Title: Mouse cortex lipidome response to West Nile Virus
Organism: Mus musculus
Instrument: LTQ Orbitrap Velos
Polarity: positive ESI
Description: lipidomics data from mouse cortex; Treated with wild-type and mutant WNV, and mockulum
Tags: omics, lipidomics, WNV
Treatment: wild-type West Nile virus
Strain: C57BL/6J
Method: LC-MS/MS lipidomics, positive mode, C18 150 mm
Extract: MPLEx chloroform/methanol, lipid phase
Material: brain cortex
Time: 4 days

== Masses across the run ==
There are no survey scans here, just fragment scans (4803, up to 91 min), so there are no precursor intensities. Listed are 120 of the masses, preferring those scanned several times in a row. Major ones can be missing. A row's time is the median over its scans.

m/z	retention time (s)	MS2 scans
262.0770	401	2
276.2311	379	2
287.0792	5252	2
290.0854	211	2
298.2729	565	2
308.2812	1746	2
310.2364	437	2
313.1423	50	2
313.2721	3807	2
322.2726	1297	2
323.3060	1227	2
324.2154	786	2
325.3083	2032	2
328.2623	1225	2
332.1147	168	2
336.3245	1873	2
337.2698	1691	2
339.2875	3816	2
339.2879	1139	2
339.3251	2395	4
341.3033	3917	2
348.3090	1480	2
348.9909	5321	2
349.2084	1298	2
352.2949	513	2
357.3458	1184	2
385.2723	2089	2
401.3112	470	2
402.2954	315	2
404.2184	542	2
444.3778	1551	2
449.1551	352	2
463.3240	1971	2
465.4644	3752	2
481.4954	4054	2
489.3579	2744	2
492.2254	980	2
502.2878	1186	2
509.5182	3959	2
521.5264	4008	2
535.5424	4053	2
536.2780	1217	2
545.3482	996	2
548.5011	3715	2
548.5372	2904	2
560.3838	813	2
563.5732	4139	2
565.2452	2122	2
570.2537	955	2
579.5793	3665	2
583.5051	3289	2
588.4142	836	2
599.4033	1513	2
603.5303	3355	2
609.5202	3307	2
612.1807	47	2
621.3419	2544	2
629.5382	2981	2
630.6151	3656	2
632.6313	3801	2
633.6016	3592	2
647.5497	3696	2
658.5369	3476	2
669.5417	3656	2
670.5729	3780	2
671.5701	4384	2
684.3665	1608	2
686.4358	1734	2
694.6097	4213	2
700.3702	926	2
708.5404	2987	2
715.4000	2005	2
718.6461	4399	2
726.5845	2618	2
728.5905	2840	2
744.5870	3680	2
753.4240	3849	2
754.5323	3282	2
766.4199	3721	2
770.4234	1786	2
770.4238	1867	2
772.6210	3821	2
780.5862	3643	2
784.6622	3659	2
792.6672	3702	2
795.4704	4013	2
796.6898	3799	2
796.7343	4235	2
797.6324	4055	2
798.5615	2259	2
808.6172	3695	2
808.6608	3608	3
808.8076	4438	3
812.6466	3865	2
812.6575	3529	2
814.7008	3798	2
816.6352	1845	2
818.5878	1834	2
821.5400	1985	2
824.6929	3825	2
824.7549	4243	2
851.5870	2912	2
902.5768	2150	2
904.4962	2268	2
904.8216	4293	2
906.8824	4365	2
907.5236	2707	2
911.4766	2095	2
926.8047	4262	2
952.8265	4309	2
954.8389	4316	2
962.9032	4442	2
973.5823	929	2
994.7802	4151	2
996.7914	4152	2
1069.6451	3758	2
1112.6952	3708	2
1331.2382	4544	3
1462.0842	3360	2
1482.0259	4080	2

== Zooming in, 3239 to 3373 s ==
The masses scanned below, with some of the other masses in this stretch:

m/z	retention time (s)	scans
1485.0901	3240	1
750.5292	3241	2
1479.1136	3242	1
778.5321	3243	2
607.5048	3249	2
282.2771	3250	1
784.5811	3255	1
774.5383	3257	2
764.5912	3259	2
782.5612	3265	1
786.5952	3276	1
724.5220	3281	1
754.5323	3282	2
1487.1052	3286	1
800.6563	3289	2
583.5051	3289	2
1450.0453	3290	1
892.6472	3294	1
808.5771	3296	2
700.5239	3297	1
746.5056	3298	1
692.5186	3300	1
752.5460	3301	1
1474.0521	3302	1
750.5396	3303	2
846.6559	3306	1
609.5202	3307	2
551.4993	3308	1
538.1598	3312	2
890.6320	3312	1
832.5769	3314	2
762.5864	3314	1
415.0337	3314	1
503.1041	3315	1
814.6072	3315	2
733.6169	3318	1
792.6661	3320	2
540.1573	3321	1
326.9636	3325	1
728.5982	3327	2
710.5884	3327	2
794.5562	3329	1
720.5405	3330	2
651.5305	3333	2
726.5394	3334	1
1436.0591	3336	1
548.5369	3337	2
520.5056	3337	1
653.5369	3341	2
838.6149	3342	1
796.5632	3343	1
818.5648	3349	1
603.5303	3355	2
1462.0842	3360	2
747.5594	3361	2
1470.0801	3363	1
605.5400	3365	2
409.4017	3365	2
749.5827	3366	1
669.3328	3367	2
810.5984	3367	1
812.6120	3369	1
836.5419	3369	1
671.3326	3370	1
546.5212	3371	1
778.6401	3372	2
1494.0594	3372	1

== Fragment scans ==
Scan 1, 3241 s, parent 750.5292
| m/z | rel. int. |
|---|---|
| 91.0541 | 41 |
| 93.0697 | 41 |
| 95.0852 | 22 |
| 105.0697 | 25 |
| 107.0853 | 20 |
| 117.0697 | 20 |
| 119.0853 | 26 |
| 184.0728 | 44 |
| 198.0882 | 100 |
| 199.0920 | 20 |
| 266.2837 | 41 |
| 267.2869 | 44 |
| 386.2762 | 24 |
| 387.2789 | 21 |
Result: Small ions: 119.0853 C9H11+, 117.0697 C9H9+, 107.0853 C8H11+, 105.0697 C8H9+, 95.0852 C7H11+, 93.0697 C7H9+, 91.0541 C7H7+.

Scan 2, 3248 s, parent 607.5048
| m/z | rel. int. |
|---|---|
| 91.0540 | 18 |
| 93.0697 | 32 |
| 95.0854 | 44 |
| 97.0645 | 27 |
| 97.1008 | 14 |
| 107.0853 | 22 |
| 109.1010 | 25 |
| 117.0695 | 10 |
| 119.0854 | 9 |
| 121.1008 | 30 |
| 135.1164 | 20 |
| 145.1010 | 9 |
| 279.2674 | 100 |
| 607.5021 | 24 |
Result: Tentative composition C41H67O3+.
Peak assignments: 91.0540 C7H7+ | 93.0697 C7H9+ | 95.0854 C7H11+ | 97.0645 C6H9O+ | 97.1008 C7H13+ | 107.0853 C8H11+ | 109.1010 C8H13+ | 117.0695 C9H9+ | 119.0854 C9H11+ | 121.1008 C9H13+ | 135.1164 C10H15+ | 145.1010 C11H13+ | 279.2674 C19H35O+ | 607.5021 C41H67O3+ (precursor)

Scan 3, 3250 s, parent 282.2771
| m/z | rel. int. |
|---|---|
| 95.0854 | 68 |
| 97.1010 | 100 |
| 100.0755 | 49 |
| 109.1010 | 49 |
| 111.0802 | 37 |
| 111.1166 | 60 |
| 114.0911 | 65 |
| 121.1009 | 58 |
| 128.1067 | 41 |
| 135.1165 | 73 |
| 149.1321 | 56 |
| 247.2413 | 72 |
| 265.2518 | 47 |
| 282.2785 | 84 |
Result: A weak lead: FA 18:1 amide, C18H35NO, [M+H]+.
Peak assignments: 95.0854 C7H11+ | 97.1010 C7H13+ | 100.0755 C5H10NO+ | 109.1010 C8H13+ | 111.0802 C7H11O+ | 111.1166 C8H15+ | 114.0911 C6H12NO+ | 121.1009 C9H13+ | 128.1067 C7H14NO+ | 135.1165 C10H15+ | 149.1321 C11H17+ | 247.2413 C18H31+ loss of H2O + NH3 | 265.2518 C18H33O+ loss of NH3 | 282.2785 C18H36NO+ (precursor)

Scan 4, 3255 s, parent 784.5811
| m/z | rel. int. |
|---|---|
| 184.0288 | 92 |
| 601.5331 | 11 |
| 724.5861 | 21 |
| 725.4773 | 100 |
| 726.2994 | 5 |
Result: Tentative composition C44H83NO8P+.

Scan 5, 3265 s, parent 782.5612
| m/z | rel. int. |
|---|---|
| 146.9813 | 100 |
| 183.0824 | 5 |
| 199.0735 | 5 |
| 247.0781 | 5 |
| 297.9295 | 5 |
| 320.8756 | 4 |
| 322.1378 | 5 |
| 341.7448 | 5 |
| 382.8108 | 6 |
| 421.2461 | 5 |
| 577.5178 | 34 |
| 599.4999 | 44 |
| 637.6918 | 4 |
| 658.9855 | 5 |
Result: Probably PC 34:1, C42H82NO8P, as [M+Na]+.
Peak assignments: 146.9813 C2H5NaO4P+ | 322.1378 C11H26NNaO6P+ | 421.2461 C22H39NaO4P+

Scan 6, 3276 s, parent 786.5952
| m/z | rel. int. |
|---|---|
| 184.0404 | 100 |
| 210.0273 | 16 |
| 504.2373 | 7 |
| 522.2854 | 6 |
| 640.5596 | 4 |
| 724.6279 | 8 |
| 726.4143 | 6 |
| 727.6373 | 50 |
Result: Tentative composition C44H85NO8P+.

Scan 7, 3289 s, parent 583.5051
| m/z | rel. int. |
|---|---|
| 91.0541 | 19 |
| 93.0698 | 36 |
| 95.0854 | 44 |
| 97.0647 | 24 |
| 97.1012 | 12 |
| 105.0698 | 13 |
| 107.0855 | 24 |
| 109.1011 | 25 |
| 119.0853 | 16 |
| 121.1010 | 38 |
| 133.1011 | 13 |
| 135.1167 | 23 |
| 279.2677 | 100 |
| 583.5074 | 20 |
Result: Tentative composition C39H67O3+.
Peak assignments: 91.0541 C7H7+ | 93.0698 C7H9+ | 95.0854 C7H11+ | 97.0647 C6H9O+ | 97.1012 C7H13+ | 105.0698 C8H9+ | 107.0855 C8H11+ | 109.1011 C8H13+ | 119.0853 C9H11+ | 121.1010 C9H13+ | 133.1011 C10H13+ | 135.1167 C10H15+ | 279.2677 C19H35O+ | 583.5074 C39H67O3+ (precursor)

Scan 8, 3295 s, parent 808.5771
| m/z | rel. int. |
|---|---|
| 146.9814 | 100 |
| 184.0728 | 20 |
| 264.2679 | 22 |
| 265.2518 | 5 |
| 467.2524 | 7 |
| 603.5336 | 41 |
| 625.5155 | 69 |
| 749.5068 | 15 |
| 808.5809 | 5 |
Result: A weak lead: PC 36:2, C44H84NO8P, [M+Na]+. A better scan would help confirm this.
Peak assignments: 146.9814 C2H5NaO4P+ | 264.2679 C18H34N+ | 265.2518 C18H33O+ | 467.2524 C23H41NaO6P+ | 749.5068 C41H75NaO8P+ loss of C3H9N | 808.5809 C44H84NNaO8P+ (precursor)

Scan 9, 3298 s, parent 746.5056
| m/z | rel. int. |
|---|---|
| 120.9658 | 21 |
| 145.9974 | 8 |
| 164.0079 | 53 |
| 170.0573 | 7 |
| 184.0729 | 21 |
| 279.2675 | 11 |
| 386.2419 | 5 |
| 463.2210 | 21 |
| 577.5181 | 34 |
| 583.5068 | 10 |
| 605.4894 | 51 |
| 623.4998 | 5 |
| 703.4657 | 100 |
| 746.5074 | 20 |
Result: Tentative composition C41H74NNaO7P+. A better scan would help confirm this.
Peak assignments: 145.9974 C2H6NNaO3P+ | 164.0079 C2H8NNaO4P+ | 279.2675 C19H35O+ | 386.2419 C18H38NNaO4P+ | 463.2210 C23H37NaO6P+ | 703.4657 C39H69NaO7P+ loss of C2H5N | 746.5074 C41H74NNaO7P+ (precursor)

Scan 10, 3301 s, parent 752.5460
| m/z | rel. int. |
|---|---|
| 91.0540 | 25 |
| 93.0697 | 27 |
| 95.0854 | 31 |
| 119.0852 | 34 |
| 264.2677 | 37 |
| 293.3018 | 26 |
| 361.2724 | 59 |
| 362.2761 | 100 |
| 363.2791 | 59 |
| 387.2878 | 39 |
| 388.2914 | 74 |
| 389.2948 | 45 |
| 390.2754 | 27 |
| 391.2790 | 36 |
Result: Tentative composition C43H77NO7P+. The selected precursor is its M+2 isotope peak.

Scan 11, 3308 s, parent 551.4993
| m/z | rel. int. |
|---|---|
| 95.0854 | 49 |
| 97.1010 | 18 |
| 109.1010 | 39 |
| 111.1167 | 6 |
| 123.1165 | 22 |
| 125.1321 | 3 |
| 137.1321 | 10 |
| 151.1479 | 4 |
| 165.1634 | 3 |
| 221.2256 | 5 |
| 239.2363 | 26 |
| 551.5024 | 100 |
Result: The ion is C35H67O4+.
Peak assignments: 95.0854 C7H11+ | 97.1010 C7H13+ | 109.1010 C8H13+ | 111.1167 C8H15+ | 123.1165 C9H15+ | 125.1321 C9H17+ | 137.1321 C10H17+ | 151.1479 C11H19+ | 165.1634 C12H21+ | 221.2256 C16H29+ | 239.2363 C16H31O+ | 551.5024 C35H67O4+ (precursor)

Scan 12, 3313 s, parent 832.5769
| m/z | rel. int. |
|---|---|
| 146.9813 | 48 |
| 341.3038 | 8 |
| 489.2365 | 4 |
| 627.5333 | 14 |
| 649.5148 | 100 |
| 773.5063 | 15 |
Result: A weak lead: PC 38:4, C46H84NO8P, [M+Na]+.
Peak assignments: 146.9813 C2H5NaO4P+ | 341.3038 C21H41O3+ | 489.2365 C25H39NaO6P+ | 773.5063 C43H75NaO8P+ loss of C3H9N

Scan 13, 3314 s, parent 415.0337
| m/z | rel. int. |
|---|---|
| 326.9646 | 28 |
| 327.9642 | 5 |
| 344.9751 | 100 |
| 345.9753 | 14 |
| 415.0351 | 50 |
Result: Reads as inorganic or metal-containing ion.

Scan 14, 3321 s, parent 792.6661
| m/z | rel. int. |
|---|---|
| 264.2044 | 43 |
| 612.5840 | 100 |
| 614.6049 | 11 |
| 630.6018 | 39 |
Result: Probably HexCer 42:2;O2, C48H91NO8, as [M+H-H2O]+. A better scan would help confirm this.
Peak assignments: 612.5840 C42H76O2+• | 614.6049 C38H80NO4+ | 630.6018 C38H80NO5+

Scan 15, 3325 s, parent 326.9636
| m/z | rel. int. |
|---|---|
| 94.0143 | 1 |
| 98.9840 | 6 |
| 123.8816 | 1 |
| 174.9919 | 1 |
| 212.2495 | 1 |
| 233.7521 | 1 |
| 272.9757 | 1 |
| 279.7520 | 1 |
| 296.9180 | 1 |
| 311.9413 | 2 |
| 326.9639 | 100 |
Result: Reads as inorganic or metal-containing ion. A better scan would help confirm this.

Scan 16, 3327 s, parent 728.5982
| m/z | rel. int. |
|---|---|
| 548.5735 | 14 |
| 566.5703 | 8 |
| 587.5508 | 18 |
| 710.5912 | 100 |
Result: Tentative composition C42H82NO8+.
Peak assignments: 548.5735 C37H74NO+ | 710.5912 C42H80NO7+ loss of H2O

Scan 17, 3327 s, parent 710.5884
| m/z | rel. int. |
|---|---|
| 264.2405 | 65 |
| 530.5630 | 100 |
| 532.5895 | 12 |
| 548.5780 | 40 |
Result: Tentative composition C42H80NO7+. A better scan would help confirm this.

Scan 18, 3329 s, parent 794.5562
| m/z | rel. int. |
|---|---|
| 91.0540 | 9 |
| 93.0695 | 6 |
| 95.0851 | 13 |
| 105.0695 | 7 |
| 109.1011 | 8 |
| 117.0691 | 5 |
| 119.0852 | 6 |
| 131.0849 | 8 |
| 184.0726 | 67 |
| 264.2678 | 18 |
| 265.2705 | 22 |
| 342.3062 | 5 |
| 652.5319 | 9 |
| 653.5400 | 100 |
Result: Neutral losses: C2H8NO4P to 653.5400. Small ions: 131.0849 C10H11+, 119.0852 C9H11+, 109.1011 C8H13+, 105.0695 C8H9+, 95.0851 C7H11+, 93.0695 C7H9+, 91.0540 C7H7+.

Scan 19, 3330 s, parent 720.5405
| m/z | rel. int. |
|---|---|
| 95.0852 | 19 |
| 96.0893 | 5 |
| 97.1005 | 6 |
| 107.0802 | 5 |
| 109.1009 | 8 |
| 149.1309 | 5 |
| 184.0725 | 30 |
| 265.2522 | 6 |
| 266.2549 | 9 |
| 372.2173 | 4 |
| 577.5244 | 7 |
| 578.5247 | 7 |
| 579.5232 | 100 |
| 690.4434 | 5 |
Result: Neutral losses: C2H8NO4P to 579.5232. Small ions: 109.1009 C8H13+, 97.1005 C7H13+, 95.0852 C7H11+.

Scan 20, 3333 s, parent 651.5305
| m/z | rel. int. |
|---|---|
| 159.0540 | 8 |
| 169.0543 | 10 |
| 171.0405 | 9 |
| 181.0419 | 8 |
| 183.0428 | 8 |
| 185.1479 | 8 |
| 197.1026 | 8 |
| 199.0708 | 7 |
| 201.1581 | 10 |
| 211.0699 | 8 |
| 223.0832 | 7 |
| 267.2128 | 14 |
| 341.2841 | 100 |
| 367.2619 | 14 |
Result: Likely formula C43H72O5 ([M+H-H2O]+, ion C43H71O4+). Class: Glycerolipids. A better scan would help confirm this.
Peak assignments: 183.0428 C12H7O2+ | 341.2841 C24H37O+ | 367.2619 C25H35O2+

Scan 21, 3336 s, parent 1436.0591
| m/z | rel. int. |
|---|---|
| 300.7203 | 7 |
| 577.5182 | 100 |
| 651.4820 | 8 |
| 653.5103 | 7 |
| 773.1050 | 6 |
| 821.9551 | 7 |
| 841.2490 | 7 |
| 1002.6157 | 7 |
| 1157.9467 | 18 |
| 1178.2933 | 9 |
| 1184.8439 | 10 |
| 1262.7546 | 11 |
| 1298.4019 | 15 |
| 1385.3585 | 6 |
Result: Tentative composition C78H153N2O16P2+. This ion alone may not settle the call. Much of the strong signal is not assigned to this ion.

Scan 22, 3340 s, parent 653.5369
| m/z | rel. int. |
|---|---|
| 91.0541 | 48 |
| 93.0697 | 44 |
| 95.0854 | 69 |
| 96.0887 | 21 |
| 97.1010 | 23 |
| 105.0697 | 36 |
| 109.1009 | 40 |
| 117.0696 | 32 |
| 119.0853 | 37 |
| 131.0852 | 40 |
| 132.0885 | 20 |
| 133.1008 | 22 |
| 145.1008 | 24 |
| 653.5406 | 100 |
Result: Small ions: 145.1008 C11H13+, 133.1008 C10H13+, 131.0852 C10H11+, 119.0853 C9H11+, 117.0696 C9H9+, 109.1009 C8H13+, 105.0697 C8H9+, 97.1010 C7H13+, 95.0854 C7H11+, 93.0697 C7H9+, 91.0541 C7H7+.

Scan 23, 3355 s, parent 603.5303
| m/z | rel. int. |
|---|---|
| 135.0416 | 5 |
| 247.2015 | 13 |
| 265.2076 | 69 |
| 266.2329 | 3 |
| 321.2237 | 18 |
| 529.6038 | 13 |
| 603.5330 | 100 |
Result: The ion is C39H71O4+. A better scan would help confirm this.

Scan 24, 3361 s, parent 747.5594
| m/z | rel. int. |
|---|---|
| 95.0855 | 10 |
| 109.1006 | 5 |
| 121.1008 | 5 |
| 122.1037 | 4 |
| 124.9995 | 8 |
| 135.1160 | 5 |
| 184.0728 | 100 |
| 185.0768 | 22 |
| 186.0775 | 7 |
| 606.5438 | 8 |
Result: Tentative composition C40H80N2O8P+. A better scan would help confirm this.
Peak assignments: 95.0855 C7H11+ | 109.1006 C8H13+ | 121.1008 C9H13+ | 124.9995 C2H6O4P+ | 135.1160 C10H15+ | 184.0728 C5H15NO4P+ | 606.5438 C38H72NO4+

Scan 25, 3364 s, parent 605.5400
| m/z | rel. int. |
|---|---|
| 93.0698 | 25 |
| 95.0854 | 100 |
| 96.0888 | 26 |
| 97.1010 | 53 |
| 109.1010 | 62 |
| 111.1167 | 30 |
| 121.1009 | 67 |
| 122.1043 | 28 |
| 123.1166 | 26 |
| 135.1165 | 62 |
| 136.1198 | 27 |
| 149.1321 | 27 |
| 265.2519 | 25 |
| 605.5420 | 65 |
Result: Tentative composition C39H71O4+. The selected precursor is its M+2 isotope peak.

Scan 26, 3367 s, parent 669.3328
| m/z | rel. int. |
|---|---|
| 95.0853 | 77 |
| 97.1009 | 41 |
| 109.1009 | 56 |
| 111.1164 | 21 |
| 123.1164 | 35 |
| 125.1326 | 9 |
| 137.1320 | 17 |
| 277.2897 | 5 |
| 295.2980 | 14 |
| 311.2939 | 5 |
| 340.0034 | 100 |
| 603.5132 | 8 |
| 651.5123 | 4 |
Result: Small ions: 137.1320 C10H17+, 125.1326 C9H17+, 123.1164 C9H15+, 111.1164 C8H15+, 109.1009 C8H13+, 97.1009 C7H13+, 95.0853 C7H11+.

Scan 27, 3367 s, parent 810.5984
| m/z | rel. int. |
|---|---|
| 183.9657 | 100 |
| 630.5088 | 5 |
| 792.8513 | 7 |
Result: Tentative composition C46H85NO8P+.

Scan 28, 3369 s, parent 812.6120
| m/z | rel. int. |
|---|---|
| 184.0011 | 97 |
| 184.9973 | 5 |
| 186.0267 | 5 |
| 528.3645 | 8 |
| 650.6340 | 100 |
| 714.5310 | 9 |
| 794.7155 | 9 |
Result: A weak lead: PC 36:0, C44H88NO8P, [M+Na]+. A better scan would help confirm this.
Peak assignments: 184.9973 C5H7NaO4P+ | 528.3645 C25H55NO8P+

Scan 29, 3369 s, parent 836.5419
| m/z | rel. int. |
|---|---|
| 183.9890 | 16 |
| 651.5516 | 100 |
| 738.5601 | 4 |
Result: Tentative composition C46H79NO10P+. A better scan would help confirm this.
Peak assignments: 651.5516 C40H75O6+

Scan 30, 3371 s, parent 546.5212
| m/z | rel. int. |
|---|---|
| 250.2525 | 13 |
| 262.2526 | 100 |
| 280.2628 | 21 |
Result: A weak lead: Cer 36:2;O2, C36H69NO3, [M+H-H2O]+.
Peak assignments: 250.2525 C17H32N+ | 262.2526 C18H32N+ | 280.2628 C18H34NO+

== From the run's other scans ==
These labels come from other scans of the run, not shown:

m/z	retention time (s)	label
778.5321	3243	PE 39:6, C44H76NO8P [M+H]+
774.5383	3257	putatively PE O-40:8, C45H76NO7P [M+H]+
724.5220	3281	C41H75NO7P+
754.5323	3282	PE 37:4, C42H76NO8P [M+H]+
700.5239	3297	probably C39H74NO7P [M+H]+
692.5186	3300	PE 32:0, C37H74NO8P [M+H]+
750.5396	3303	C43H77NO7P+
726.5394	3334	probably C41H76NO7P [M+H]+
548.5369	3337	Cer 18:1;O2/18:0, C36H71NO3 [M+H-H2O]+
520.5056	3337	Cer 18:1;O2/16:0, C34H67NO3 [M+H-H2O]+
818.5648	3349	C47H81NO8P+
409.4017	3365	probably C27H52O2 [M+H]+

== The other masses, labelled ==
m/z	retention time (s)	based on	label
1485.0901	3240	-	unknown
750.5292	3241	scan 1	unknown
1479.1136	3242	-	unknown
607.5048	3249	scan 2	tentatively C41H67O3+
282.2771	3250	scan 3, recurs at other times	tentatively FA 18:1 amide, C18H35NO [M+H]+, usually a lab contaminant (perhaps background, or a peak's tail)
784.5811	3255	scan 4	tentatively C44H83NO8P+
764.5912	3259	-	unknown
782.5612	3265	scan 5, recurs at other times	likely PC 34:1, C42H82NO8P [M+Na]+ (perhaps background, or a peak's tail)
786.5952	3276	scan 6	tentatively C44H85NO8P+
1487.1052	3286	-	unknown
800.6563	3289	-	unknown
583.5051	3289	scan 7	tentatively C39H67O3+
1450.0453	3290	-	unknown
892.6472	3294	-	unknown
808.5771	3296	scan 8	tentatively PC 36:2, C44H84NO8P [M+Na]+
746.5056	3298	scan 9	tentatively C41H74NNaO7P+
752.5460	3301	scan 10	perhaps an isotope peak of C43H77NO7P+
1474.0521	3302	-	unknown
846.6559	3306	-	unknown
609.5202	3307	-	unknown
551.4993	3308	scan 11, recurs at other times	C35H67O4+ (perhaps background, or a peak's tail)
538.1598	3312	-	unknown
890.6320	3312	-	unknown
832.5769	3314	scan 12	tentatively PC 38:4, C46H84NO8P [M+Na]+
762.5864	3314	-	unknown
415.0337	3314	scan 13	probably an inorganic or metal-containing ion
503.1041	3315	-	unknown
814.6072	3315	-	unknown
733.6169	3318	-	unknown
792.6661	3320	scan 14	likely HexCer 42:2;O2, C48H91NO8 [M+H-H2O]+
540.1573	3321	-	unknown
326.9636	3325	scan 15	probably an inorganic or metal-containing ion
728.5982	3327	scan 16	tentatively C42H82NO8+
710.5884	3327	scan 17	tentatively C42H80NO7+
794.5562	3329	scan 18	unknown
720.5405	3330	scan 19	unknown
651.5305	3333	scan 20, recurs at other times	probably C43H72O5 [M+H-H2O]+ (perhaps background, or a peak's tail)
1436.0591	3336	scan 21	tentatively C78H153N2O16P2+ (the spectrum may be mixed)
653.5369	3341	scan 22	unknown
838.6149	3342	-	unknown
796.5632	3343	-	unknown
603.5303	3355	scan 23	probably C39H71O4+
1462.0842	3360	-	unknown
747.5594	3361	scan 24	tentatively C40H80N2O8P+
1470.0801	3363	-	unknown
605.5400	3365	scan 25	perhaps an isotope peak of C39H71O4+
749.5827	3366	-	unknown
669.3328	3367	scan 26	unknown
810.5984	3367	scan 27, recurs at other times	tentatively C46H85NO8P+ (perhaps background, or a peak's tail)
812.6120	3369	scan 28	tentatively PC 36:0, C44H88NO8P [M+Na]+
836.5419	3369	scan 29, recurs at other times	tentatively C46H79NO10P+ (perhaps background, or a peak's tail)
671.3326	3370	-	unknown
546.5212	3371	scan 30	tentatively Cer 36:2;O2, C36H69NO3 [M+H-H2O]+
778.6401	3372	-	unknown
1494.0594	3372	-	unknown